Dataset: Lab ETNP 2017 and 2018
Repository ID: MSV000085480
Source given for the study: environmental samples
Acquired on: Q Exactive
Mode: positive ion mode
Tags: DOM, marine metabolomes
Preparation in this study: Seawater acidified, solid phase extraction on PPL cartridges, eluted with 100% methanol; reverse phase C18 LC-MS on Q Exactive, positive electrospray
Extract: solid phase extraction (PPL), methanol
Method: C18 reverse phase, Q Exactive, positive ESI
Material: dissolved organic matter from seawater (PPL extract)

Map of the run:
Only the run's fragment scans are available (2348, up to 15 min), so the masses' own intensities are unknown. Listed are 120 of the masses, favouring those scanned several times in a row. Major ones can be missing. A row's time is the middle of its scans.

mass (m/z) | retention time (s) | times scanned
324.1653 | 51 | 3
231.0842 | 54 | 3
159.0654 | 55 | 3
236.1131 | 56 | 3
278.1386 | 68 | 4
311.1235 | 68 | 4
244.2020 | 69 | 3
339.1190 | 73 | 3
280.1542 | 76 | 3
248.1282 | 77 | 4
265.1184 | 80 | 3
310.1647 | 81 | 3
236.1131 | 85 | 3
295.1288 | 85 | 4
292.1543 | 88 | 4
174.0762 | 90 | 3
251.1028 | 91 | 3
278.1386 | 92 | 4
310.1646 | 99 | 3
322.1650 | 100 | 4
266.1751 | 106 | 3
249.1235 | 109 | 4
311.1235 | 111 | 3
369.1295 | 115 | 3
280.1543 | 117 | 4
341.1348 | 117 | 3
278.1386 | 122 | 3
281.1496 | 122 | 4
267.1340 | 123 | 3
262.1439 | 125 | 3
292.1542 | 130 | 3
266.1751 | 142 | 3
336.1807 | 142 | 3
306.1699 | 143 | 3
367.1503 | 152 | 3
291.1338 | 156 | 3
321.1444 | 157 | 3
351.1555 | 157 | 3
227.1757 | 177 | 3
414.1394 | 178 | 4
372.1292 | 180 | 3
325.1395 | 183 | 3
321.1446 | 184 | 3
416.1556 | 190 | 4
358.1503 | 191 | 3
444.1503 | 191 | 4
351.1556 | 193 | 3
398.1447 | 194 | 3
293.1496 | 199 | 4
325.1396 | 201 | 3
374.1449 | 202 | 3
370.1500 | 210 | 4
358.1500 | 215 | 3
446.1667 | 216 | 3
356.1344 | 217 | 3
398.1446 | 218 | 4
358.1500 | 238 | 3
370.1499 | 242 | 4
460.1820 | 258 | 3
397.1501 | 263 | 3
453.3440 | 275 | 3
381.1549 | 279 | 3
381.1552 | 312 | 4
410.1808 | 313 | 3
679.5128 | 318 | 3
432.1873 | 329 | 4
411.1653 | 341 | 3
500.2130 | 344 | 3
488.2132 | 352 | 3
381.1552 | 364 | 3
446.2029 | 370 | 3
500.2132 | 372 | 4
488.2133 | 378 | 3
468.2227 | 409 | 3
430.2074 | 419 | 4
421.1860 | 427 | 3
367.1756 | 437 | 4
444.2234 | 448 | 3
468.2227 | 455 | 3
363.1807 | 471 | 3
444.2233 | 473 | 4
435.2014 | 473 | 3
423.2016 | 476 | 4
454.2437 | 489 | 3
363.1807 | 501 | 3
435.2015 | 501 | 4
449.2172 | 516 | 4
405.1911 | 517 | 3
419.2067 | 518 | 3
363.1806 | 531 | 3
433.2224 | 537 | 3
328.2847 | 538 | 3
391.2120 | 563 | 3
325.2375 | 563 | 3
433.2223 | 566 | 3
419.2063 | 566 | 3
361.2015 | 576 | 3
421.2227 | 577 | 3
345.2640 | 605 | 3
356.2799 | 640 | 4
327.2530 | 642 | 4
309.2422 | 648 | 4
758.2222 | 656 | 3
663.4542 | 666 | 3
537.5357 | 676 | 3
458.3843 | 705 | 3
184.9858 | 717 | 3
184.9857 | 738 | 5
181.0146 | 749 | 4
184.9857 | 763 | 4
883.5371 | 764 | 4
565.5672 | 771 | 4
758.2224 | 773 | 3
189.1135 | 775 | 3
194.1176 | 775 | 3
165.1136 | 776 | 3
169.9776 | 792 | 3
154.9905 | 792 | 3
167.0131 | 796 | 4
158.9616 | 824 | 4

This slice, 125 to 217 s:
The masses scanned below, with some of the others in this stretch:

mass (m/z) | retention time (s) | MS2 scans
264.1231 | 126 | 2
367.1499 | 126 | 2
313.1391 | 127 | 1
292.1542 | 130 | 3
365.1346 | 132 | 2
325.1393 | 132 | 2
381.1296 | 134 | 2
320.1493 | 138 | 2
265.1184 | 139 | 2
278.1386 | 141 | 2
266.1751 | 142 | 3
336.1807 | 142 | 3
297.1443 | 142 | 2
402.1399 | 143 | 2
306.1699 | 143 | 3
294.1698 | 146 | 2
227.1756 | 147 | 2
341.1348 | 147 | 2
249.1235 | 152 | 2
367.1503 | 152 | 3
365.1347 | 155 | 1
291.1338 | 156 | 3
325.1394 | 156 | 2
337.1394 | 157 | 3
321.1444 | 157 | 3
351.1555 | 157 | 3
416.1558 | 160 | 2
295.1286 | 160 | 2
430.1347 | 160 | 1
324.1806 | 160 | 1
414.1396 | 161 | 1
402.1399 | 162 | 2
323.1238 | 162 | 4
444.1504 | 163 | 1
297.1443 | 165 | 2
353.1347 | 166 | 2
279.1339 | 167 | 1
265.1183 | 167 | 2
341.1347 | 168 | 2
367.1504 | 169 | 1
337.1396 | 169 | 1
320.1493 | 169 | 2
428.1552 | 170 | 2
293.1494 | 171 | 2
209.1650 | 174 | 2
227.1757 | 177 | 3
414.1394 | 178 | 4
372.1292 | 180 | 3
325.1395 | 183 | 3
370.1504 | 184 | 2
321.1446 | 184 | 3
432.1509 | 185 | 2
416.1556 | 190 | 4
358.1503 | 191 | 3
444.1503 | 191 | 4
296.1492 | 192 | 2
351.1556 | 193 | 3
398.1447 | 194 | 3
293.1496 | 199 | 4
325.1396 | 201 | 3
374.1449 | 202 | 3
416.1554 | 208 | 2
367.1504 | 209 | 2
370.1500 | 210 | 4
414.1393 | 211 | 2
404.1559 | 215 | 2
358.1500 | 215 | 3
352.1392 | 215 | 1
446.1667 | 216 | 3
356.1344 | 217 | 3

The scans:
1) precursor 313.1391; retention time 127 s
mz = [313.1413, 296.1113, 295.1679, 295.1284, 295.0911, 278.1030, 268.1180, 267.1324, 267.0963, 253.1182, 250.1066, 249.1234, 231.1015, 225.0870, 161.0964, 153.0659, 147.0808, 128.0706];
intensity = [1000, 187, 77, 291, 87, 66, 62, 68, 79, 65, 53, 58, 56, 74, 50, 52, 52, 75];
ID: The ion is C14H21N2O6+.
Annotated peaks: 128.0706: C6H10NO2+; 147.0808: C10H11O+; 153.0659: C7H9N2O2+; 161.0964: C11H13O+; 225.0870: C10H13N2O4+ (loss of C4H8O2); 249.1234: C13H17N2O3+ (loss of CH2O2 + H2O); 250.1066: C13H16NO4+ (loss of CH5NO2); 253.1182: C12H17N2O4+ (loss of C2H4O2); 268.1180: C13H18NO5+ (loss of CH3NO); 278.1030: C14H16NO5+ (loss of H2O + NH3); 295.1284: C14H19N2O5+ (loss of H2O); 313.1413: C14H21N2O6+ precursor

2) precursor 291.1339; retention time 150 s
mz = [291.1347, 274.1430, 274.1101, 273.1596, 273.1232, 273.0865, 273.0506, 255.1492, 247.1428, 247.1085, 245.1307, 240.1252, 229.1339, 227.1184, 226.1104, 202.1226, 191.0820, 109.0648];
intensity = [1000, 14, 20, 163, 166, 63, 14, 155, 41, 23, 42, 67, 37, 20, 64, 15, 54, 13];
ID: Best ion formula, uncertain: C15H19N2O4+. A better scan would help confirm this.

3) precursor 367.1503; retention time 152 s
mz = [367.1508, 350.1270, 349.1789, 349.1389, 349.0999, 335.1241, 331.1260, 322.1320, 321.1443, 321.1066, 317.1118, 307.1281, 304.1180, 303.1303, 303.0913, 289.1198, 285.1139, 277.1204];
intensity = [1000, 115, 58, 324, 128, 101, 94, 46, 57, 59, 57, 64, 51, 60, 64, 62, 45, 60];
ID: The ion is C17H23N2O7+. A better scan would help confirm this.
Annotated peaks: 303.1303: C13H21NO7+•; 304.1180: C16H18NO5+ (loss of CH5NO2); 307.1281: C15H19N2O5+ (loss of C2H4O2); 321.1443: C16H21N2O5+ (loss of CH2O2); 335.1241: C16H19N2O6+ (loss of CH4O); 349.1389: C17H21N2O6+ (loss of H2O); 367.1508: C17H23N2O7+ precursor

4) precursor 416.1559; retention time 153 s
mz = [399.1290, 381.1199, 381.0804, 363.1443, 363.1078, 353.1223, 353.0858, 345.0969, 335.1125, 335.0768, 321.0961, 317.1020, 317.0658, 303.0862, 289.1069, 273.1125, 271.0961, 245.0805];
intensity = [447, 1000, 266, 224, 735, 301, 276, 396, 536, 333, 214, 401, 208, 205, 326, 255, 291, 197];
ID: Neutral losses: NH3 to 399.1290, H2O + NH3 to 381.1199. No confident formula. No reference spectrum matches.

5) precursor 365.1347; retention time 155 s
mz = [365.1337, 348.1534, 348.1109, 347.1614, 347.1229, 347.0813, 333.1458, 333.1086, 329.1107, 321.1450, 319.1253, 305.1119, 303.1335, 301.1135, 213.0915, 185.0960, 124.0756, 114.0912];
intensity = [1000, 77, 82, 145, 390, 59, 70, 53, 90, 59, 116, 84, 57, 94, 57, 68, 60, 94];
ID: Best ion formula, uncertain: C17H21N2O7+. A better scan would help confirm this.
Annotated peaks: 114.0912: C6H12NO+; 124.0756: C7H10NO+; 185.0960: C13H13O+; 213.0915: C14H13O2+; 303.1335: C16H19N2O4+ (loss of CH2O3); 321.1450: C16H21N2O5+ (loss of CO2); 333.1086: C16H17N2O6+ (loss of CH4O); 347.1229: C17H19N2O6+ (loss of H2O); 365.1337: C17H21N2O7+ precursor

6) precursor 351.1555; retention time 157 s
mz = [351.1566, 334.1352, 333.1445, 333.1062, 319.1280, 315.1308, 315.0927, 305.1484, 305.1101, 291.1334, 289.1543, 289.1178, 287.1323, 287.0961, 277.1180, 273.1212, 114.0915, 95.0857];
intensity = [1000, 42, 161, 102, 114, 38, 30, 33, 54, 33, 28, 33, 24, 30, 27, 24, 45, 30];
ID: Best ion formula, uncertain: C17H23N2O6+.
Annotated peaks: 95.0857: C7H11+; 114.0915: C6H12NO+; 273.1212: C12H19NO6+•; 277.1180: C14H17N2O4+ (loss of C3H6O2); 289.1178: C15H17N2O4+ (loss of C2H6O2); 289.1543: C16H21N2O3+ (loss of CH2O3); 291.1334: C15H19N2O4+ (loss of C2H4O2); 305.1484: C16H21N2O4+ (loss of CH2O2); 319.1280: C16H19N2O5+ (loss of CH4O); 333.1445: C17H21N2O5+ (loss of H2O); 351.1566: C17H23N2O6+ precursor

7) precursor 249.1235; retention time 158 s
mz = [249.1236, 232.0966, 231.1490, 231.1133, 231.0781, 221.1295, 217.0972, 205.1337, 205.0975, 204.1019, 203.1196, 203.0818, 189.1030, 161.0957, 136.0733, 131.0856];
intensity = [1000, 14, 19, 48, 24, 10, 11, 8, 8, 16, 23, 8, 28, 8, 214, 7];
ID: Best ion formula, uncertain: C13H17N2O3+.

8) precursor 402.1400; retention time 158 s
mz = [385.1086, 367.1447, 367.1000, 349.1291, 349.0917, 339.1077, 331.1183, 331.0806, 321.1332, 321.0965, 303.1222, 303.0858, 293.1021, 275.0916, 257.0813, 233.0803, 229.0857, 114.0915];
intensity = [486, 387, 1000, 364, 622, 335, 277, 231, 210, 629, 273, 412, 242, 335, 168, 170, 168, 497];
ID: The ion is C17H24NO10+.
Annotated peaks: 229.0857: C14H13O3+; 233.0803: C13H13O4+; 257.0813: C15H13O4+; 275.0916: C15H15O5+; 293.1021: C15H17O6+; 303.0858: C16H15O6+; 321.0965: C16H17O7+; 331.0806: C17H15O7+; 339.1077: C16H19O8+ (loss of CH5NO2); 349.0917: C17H17O8+ (loss of 2 H2O + NH3)

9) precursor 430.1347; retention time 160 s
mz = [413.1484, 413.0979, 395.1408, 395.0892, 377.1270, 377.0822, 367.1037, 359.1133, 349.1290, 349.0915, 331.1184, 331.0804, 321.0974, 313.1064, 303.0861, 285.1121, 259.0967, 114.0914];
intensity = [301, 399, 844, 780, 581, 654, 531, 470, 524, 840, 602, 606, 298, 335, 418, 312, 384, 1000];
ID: The ion is C18H24NO11+.
Annotated peaks: 259.0967: C15H15O4+; 285.1121: C17H17O4+; 303.0861: C16H15O6+; 321.0974: C16H17O7+; 331.0804: C17H15O7+; 349.0915: C17H17O8+; 367.1037: C17H19O9+ (loss of CH5NO2)

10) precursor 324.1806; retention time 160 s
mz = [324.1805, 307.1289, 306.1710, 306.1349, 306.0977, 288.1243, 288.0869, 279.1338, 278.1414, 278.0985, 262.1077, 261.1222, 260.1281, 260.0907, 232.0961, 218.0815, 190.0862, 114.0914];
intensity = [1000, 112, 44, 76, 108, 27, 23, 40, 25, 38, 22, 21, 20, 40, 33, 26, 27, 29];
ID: The ion is C17H26NO5+. This ion alone may not settle the call.

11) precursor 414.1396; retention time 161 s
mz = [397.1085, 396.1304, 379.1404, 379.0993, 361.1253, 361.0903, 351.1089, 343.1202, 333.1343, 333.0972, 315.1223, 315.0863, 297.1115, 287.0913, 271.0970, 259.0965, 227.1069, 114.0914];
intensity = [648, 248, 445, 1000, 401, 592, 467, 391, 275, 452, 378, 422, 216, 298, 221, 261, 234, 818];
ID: The ion is C18H24NO10+.
Annotated peaks: 227.1069: C15H15O2+; 259.0965: C15H15O4+; 271.0970: C16H15O4+; 287.0913: C16H15O5+; 315.0863: C17H15O6+; 333.0972: C17H17O7+; 351.1089: C17H19O8+ (loss of CH5NO2); 361.0903: C18H17O8+ (loss of 2 H2O + NH3); 396.1304: C18H22NO9+ (loss of H2O)

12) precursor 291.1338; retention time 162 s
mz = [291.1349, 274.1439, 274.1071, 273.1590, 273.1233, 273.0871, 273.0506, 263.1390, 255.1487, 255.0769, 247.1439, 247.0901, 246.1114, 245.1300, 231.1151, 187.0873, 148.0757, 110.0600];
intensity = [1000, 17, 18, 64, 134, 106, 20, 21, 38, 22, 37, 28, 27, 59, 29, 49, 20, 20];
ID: The ion is C15H19N2O4+.

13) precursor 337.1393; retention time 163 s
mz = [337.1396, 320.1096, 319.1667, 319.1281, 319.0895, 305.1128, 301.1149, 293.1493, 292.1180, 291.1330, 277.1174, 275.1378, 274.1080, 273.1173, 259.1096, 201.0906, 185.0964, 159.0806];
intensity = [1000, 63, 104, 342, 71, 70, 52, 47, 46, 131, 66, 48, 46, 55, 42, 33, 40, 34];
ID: Best ion formula, uncertain: C16H21N2O6+.
Annotated peaks: 159.0806: C11H11O+; 185.0964: C13H13O+; 201.0906: C13H13O2+; 274.1080: C15H16NO4+ (loss of CH5NO2); 277.1174: C14H17N2O4+ (loss of C2H4O2); 291.1330: C15H19N2O4+ (loss of CH2O2); 292.1180: C15H18NO5+ (loss of CH3NO); 293.1493: C15H21N2O4+ (loss of CO2); 305.1128: C15H17N2O5+ (loss of CH4O); 319.1281: C16H19N2O5+ (loss of H2O); 337.1396: C16H21N2O6+ precursor

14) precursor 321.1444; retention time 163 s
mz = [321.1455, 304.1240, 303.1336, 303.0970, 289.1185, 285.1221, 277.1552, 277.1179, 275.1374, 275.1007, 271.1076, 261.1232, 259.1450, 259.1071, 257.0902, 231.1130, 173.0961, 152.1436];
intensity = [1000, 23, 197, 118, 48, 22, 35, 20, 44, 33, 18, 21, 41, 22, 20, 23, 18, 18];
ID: Best ion formula, uncertain: C16H21N2O5+. A better scan would help confirm this.
Annotated peaks: 152.1436: C10H18N+; 173.0961: C12H13O+; 231.1130: C13H15N2O2+ (loss of C3H6O3); 259.1071: C14H15N2O3+ (loss of C2H6O2); 259.1450: C15H19N2O2+ (loss of CH2O3); 261.1232: C14H17N2O3+ (loss of C2H4O2); 271.1076: C15H15N2O3+; 277.1179: C14H17N2O4+ (loss of C2H4O); 277.1552: C15H21N2O3+ (loss of CO2); 289.1185: C15H17N2O4+ (loss of CH4O); 303.1336: C16H19N2O4+ (loss of H2O); 321.1455: C16H21N2O5+ precursor

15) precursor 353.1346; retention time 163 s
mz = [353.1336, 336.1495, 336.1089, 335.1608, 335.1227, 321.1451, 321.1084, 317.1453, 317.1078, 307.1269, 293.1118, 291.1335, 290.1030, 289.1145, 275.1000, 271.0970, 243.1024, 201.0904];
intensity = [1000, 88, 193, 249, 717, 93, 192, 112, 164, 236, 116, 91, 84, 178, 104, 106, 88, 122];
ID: Best ion formula, uncertain: C16H21N2O7+.
Annotated peaks: 201.0904: C13H13O2+; 243.1024: C15H15O3+; 275.1000: C11H17NO7+•; 289.1145: C12H19NO7+•; 290.1030: C15H16NO5+ (loss of CH5NO2); 291.1335: C15H19N2O4+ (loss of CH2O3); 321.1084: C15H17N2O6+ (loss of CH4O); 335.1227: C16H19N2O6+ (loss of H2O); 336.1089: C16H18NO7+ (loss of NH3); 353.1336: C16H21N2O7+ precursor

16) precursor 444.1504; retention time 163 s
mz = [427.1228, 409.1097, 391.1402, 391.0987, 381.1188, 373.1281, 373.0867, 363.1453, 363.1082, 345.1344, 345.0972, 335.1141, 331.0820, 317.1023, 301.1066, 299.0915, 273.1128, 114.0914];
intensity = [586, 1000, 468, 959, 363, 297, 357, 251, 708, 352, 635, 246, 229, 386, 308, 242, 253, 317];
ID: The ion is C19H26NO11+.
Annotated peaks: 273.1128: C16H17O4+; 299.0915: C17H15O5+; 301.1066: C17H17O5+; 317.1023: C17H17O6+; 331.0820: C17H15O7+; 335.1141: C17H19O7+; 345.0972: C18H17O7+; 363.1082: C18H19O8+; 381.1188: C18H21O9+ (loss of CH5NO2); 427.1228: C19H23O11+ (loss of NH3)

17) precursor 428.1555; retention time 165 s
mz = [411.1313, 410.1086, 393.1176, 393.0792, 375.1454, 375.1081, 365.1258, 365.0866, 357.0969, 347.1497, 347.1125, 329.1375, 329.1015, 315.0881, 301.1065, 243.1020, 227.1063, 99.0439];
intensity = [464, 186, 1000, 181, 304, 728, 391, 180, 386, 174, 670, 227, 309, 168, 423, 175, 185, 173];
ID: C19H26NO10+; most likely C19H22O10 as [M+NH4]+. No structure assigned.
Annotated peaks: 99.0439: C5H7O2+; 227.1063: C15H15O2+; 243.1020: C15H15O3+; 301.1065: C17H17O5+; 329.1015: C18H17O6+; 347.1125: C18H19O7+; 357.0969: C19H17O7+; 365.0866: C17H17O9+; 375.1081: C19H19O8+ (loss of 2 H2O + NH3); 393.1176: C19H21O9+ (loss of H2O + NH3)

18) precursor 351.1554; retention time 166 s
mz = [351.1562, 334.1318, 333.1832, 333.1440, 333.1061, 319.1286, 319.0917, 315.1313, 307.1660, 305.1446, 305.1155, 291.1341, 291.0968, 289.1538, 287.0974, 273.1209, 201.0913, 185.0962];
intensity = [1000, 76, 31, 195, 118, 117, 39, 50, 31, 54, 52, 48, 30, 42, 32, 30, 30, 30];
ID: Best ion formula, uncertain: C17H23N2O6+.
Annotated peaks: 185.0962: C13H13O+; 201.0913: C13H13O2+; 273.1209: C12H19NO6+•; 289.1538: C16H21N2O3+ (loss of CH2O3); 291.0968: C14H15N2O5+ (loss of C3H8O); 291.1341: C15H19N2O4+ (loss of C2H4O2); 307.1660: C16H23N2O4+ (loss of CO2); 319.1286: C16H19N2O5+ (loss of CH4O); 333.1440: C17H21N2O5+ (loss of H2O); 351.1562: C17H23N2O6+ precursor

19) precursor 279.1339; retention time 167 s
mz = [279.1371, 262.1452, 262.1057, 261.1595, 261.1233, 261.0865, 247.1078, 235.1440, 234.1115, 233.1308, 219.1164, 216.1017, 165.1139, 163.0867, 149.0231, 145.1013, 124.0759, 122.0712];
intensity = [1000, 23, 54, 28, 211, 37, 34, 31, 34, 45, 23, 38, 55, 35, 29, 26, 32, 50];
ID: Neutral losses: H2O to 261.1233, CH4O to 247.1078, CO2 to 235.1440, CH3NO to 234.1115. Ranked ion formulas (unconfirmed): C14H19N2O4+, score 0.92. Top candidate: [M+H]+ of C14H18N2O4. Assuming C14H19N2O4+: fragment formulas: 261.1233 C14H17N2O3+, 247.1078 C13H15N2O3+, 235.1440 C13H19N2O2+, 234.1115 C13H16NO3+, 216.1017 C13H14NO2+, 163.0867 C9H11N2O+, 149.0231 C8H5O3+, 145.1013 C11H13+, 124.0759 C7H10NO+. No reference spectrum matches.

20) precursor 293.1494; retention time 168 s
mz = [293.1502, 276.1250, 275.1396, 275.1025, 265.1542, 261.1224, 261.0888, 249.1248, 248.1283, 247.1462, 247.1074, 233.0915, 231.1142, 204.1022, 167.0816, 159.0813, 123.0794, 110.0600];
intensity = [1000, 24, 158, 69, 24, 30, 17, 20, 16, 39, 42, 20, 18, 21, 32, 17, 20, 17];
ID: C15H21N2O4+; most likely C15H20N2O4 as [M+H]+. No structure assigned. A better scan would help confirm this.
Annotated peaks: 110.0600: C6H8NO+; 159.0813: C11H11O+; 167.0816: C8H11N2O2+; 204.1022: C12H14NO2+ (loss of C3H7NO2); 233.0915: C12H13N2O3+ (loss of C3H8O); 247.1074: C13H15N2O3+ (loss of C2H6O); 248.1283: C14H18NO3+ (loss of CH3NO); 261.1224: C14H17N2O3+ (loss of CH4O); 265.1542: C14H21N2O3+ (loss of CO); 275.1396: C15H19N2O3+ (loss of H2O); 293.1502: C15H21N2O4+ precursor

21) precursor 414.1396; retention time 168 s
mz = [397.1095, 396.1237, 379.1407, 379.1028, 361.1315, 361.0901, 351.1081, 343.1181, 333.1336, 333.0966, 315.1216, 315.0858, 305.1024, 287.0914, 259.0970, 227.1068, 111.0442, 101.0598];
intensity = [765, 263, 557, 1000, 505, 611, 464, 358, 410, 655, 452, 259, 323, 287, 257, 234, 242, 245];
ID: C18H24NO10+; most likely C18H20O10 as [M+NH4]+. No structure assigned.
Annotated peaks: 101.0598: C5H9O2+; 111.0442: C6H7O2+; 227.1068: C15H15O2+; 259.0970: C15H15O4+; 287.0914: C16H15O5+; 305.1024: C16H17O6+; 315.0858: C17H15O6+; 333.0966: C17H17O7+; 351.1081: C17H19O8+ (loss of CH5NO2); 379.1028: C18H19O9+ (loss of H2O + NH3)

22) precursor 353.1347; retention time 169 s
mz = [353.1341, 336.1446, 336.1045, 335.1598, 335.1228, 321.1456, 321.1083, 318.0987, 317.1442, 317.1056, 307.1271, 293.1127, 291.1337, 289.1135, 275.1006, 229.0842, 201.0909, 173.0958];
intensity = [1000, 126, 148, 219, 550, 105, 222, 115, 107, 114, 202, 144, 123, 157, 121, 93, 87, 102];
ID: The ion is C16H21N2O7+. A better scan would help confirm this.
Annotated peaks: 173.0958: C12H13O+; 201.0909: C13H13O2+; 275.1006: C11H17NO7+•; 291.1337: C15H19N2O4+ (loss of CH2O3); 293.1127: C14H17N2O5+ (loss of C2H4O2); 318.0987: C16H16NO6+ (loss of H2O + NH3); 321.1083: C15H17N2O6+ (loss of CH4O); 335.1228: C16H19N2O6+ (loss of H2O); 353.1341: C16H21N2O7+ precursor

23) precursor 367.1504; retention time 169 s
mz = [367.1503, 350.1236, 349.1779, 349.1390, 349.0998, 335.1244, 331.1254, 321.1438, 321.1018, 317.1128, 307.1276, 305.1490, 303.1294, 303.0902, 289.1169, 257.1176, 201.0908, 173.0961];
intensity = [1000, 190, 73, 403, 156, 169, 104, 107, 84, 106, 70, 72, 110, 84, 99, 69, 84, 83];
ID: Best ion formula, uncertain: C17H23N2O7+. A better scan would help confirm this.
Annotated peaks: 173.0961: C12H13O+; 201.0908: C13H13O2+; 257.1176: C16H17O3+; 289.1169: C12H19NO7+•; 305.1490: C16H21N2O4+ (loss of CH2O3); 307.1276: C15H19N2O5+ (loss of C2H4O2); 317.1128: C16H17N2O5+; 321.1438: C16H21N2O5+ (loss of CH2O2); 335.1244: C16H19N2O6+ (loss of CH4O); 349.1390: C17H21N2O6+ (loss of H2O); 350.1236: C17H20NO7+ (loss of NH3); 367.1503: C17H23N2O7+ precursor

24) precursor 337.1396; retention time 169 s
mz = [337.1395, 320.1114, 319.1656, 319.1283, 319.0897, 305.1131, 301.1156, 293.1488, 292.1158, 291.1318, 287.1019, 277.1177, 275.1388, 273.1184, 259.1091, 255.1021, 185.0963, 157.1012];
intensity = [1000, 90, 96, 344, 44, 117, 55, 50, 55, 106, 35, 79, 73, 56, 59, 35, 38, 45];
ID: Best ion formula, uncertain: C16H21N2O6+.
Annotated peaks: 157.1012: C12H13+; 185.0963: C13H13O+; 275.1388: C15H19N2O3+ (loss of CH2O3); 277.1177: C14H17N2O4+ (loss of C2H4O2); 287.1019: C15H15N2O4+; 293.1488: C15H21N2O4+ (loss of CO2); 305.1131: C15H17N2O5+ (loss of CH4O); 319.1283: C16H19N2O5+ (loss of H2O); 337.1395: C16H21N2O6+ precursor

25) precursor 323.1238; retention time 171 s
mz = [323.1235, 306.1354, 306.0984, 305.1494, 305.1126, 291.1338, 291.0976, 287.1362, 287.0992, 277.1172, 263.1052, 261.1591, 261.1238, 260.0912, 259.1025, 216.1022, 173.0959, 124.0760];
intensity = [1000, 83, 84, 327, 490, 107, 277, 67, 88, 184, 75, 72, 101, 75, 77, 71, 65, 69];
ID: Best ion formula, uncertain: C15H19N2O6+.
Annotated peaks: 124.0760: C7H10NO+; 173.0959: C12H13O+; 216.1022: C13H14NO2+; 260.0912: C14H14NO4+ (loss of CH5NO2); 261.1238: C14H17N2O3+ (loss of CH2O3); 277.1172: C14H17N2O4+ (loss of CH2O2); 291.0976: C14H15N2O5+ (loss of CH4O); 305.1126: C15H17N2O5+ (loss of H2O); 306.0984: C15H16NO6+ (loss of NH3); 323.1235: C15H19N2O6+ precursor

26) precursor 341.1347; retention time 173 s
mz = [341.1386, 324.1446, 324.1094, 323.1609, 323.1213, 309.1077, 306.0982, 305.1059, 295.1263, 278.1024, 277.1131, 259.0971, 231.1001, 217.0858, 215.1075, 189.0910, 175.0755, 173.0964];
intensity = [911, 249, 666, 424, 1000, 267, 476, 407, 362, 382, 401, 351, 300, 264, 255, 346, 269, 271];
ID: The ion is C15H21N2O7+.
Annotated peaks: 173.0964: C12H13O+; 175.0755: C11H11O2+; 189.0910: C12H13O2+; 215.1075: C14H15O2+; 217.0858: C13H13O3+; 278.1024: C14H16NO5+ (loss of CH5NO2); 306.0982: C15H16NO6+ (loss of H2O + NH3); 309.1077: C14H17N2O6+ (loss of CH4O)

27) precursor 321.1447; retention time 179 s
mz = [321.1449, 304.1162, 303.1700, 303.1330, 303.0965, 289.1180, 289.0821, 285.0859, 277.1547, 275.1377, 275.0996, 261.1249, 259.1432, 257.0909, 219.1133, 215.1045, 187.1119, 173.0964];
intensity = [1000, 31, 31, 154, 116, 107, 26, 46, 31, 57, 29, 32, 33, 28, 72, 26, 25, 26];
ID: Best ion formula, uncertain: C16H21N2O5+.
Possible structures for C16H22N2O6 [M+H-H2O]+ (probability): 0.12 Pyriferine b, C=C1CCC(OC)C(=O)C1=C(O)C1(C)NC(=O)CCC(N)C(=O)O1; 0.88 not listed
Annotated peaks: 173.0964: C12H13O+; 187.1119: C13H15O+; 219.1133: C12H15N2O2+; 259.1432: C15H19N2O2+ (loss of CH2O3); 277.1547: C15H21N2O3+ (loss of CO2); 289.1180: C15H17N2O4+ (loss of CH4O); 303.1330: C16H19N2O4+ (loss of H2O); 321.1449: C16H21N2O5+ precursor

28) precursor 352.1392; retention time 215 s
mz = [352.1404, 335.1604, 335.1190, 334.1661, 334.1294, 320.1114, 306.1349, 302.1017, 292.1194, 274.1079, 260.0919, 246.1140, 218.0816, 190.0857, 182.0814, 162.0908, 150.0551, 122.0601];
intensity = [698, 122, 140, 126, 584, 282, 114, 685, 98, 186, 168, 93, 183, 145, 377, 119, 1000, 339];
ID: The ion is C17H22NO7+.
Annotated peaks: 122.0601: C7H8NO+; 150.0551: C8H8NO2+; 162.0908: C10H12NO+; 182.0814: C9H12NO3+; 190.0857: C11H12NO2+; 218.0816: C12H12NO3+; 260.0919: C14H14NO4+ (loss of C3H8O3); 274.1079: C15H16NO4+ (loss of C2H6O3); 302.1017: C16H16NO5+; 306.1349: C16H20NO5+ (loss of CH2O2); 334.1294: C17H20NO6+ (loss of H2O); 352.1404: C17H22NO7+ precursor

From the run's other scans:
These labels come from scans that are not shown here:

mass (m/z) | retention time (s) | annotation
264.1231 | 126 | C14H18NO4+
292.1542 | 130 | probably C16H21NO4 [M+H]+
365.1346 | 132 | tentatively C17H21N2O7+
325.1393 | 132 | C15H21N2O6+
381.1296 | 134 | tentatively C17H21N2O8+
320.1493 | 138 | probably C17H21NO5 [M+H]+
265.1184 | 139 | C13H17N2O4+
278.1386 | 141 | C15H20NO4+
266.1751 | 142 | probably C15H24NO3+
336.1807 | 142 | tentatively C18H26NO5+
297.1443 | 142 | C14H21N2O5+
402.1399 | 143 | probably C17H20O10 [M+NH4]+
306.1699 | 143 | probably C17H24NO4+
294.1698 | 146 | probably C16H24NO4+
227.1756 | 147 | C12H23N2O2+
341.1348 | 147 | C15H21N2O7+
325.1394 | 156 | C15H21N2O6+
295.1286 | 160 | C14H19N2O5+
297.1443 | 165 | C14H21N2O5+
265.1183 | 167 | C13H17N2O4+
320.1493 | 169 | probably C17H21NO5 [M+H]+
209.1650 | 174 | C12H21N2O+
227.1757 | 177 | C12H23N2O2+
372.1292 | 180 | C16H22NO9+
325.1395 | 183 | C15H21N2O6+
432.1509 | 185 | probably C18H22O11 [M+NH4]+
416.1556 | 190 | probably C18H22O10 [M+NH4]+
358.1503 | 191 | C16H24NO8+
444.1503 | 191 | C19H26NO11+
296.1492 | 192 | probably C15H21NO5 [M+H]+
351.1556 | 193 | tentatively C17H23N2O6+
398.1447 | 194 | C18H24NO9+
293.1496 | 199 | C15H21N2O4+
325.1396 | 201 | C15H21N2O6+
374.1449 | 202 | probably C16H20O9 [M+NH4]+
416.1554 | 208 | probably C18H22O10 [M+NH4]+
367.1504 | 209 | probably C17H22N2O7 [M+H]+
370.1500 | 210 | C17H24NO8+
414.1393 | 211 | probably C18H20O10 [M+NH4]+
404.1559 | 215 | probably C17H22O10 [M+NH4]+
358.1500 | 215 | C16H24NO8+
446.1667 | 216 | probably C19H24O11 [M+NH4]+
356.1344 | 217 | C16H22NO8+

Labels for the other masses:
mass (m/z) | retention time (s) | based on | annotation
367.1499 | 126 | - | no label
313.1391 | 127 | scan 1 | C14H21N2O6+
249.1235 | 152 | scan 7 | tentatively C13H17N2O3+
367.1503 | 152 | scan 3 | probably C17H23N2O7+
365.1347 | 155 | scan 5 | tentatively C17H21N2O7+
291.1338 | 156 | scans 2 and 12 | tentatively C15H19N2O4+
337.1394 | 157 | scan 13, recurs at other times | tentatively C16H21N2O6+ (perhaps background, or a peak's tail)
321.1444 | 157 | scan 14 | tentatively C16H21N2O5+
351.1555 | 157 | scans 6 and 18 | tentatively C17H23N2O6+
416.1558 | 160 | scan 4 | no label
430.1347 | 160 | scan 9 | C18H24NO11+
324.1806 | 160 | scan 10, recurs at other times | probably C17H26NO5+ (perhaps background, or a peak's tail)
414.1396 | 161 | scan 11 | C18H24NO10+
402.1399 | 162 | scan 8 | C17H24NO10+
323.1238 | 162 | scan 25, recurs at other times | tentatively C15H19N2O6+ (perhaps background, or a peak's tail)
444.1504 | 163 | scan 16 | C19H26NO11+
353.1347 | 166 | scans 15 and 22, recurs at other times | tentatively C16H21N2O7+ (perhaps background, or a peak's tail)
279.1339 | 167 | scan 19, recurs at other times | no label (perhaps background, or a peak's tail)
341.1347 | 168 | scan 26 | C15H21N2O7+
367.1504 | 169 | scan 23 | tentatively C17H23N2O7+
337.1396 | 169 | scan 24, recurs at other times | tentatively C16H21N2O6+ (perhaps background, or a peak's tail)
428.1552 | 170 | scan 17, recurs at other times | probably C19H22O10 [M+NH4]+ (perhaps background, or a peak's tail)
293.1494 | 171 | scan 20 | probably C15H20N2O4 [M+H]+
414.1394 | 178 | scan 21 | probably C18H20O10 [M+NH4]+
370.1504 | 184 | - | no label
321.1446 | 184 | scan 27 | tentatively C16H21N2O5+
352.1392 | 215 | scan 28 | C17H22NO7+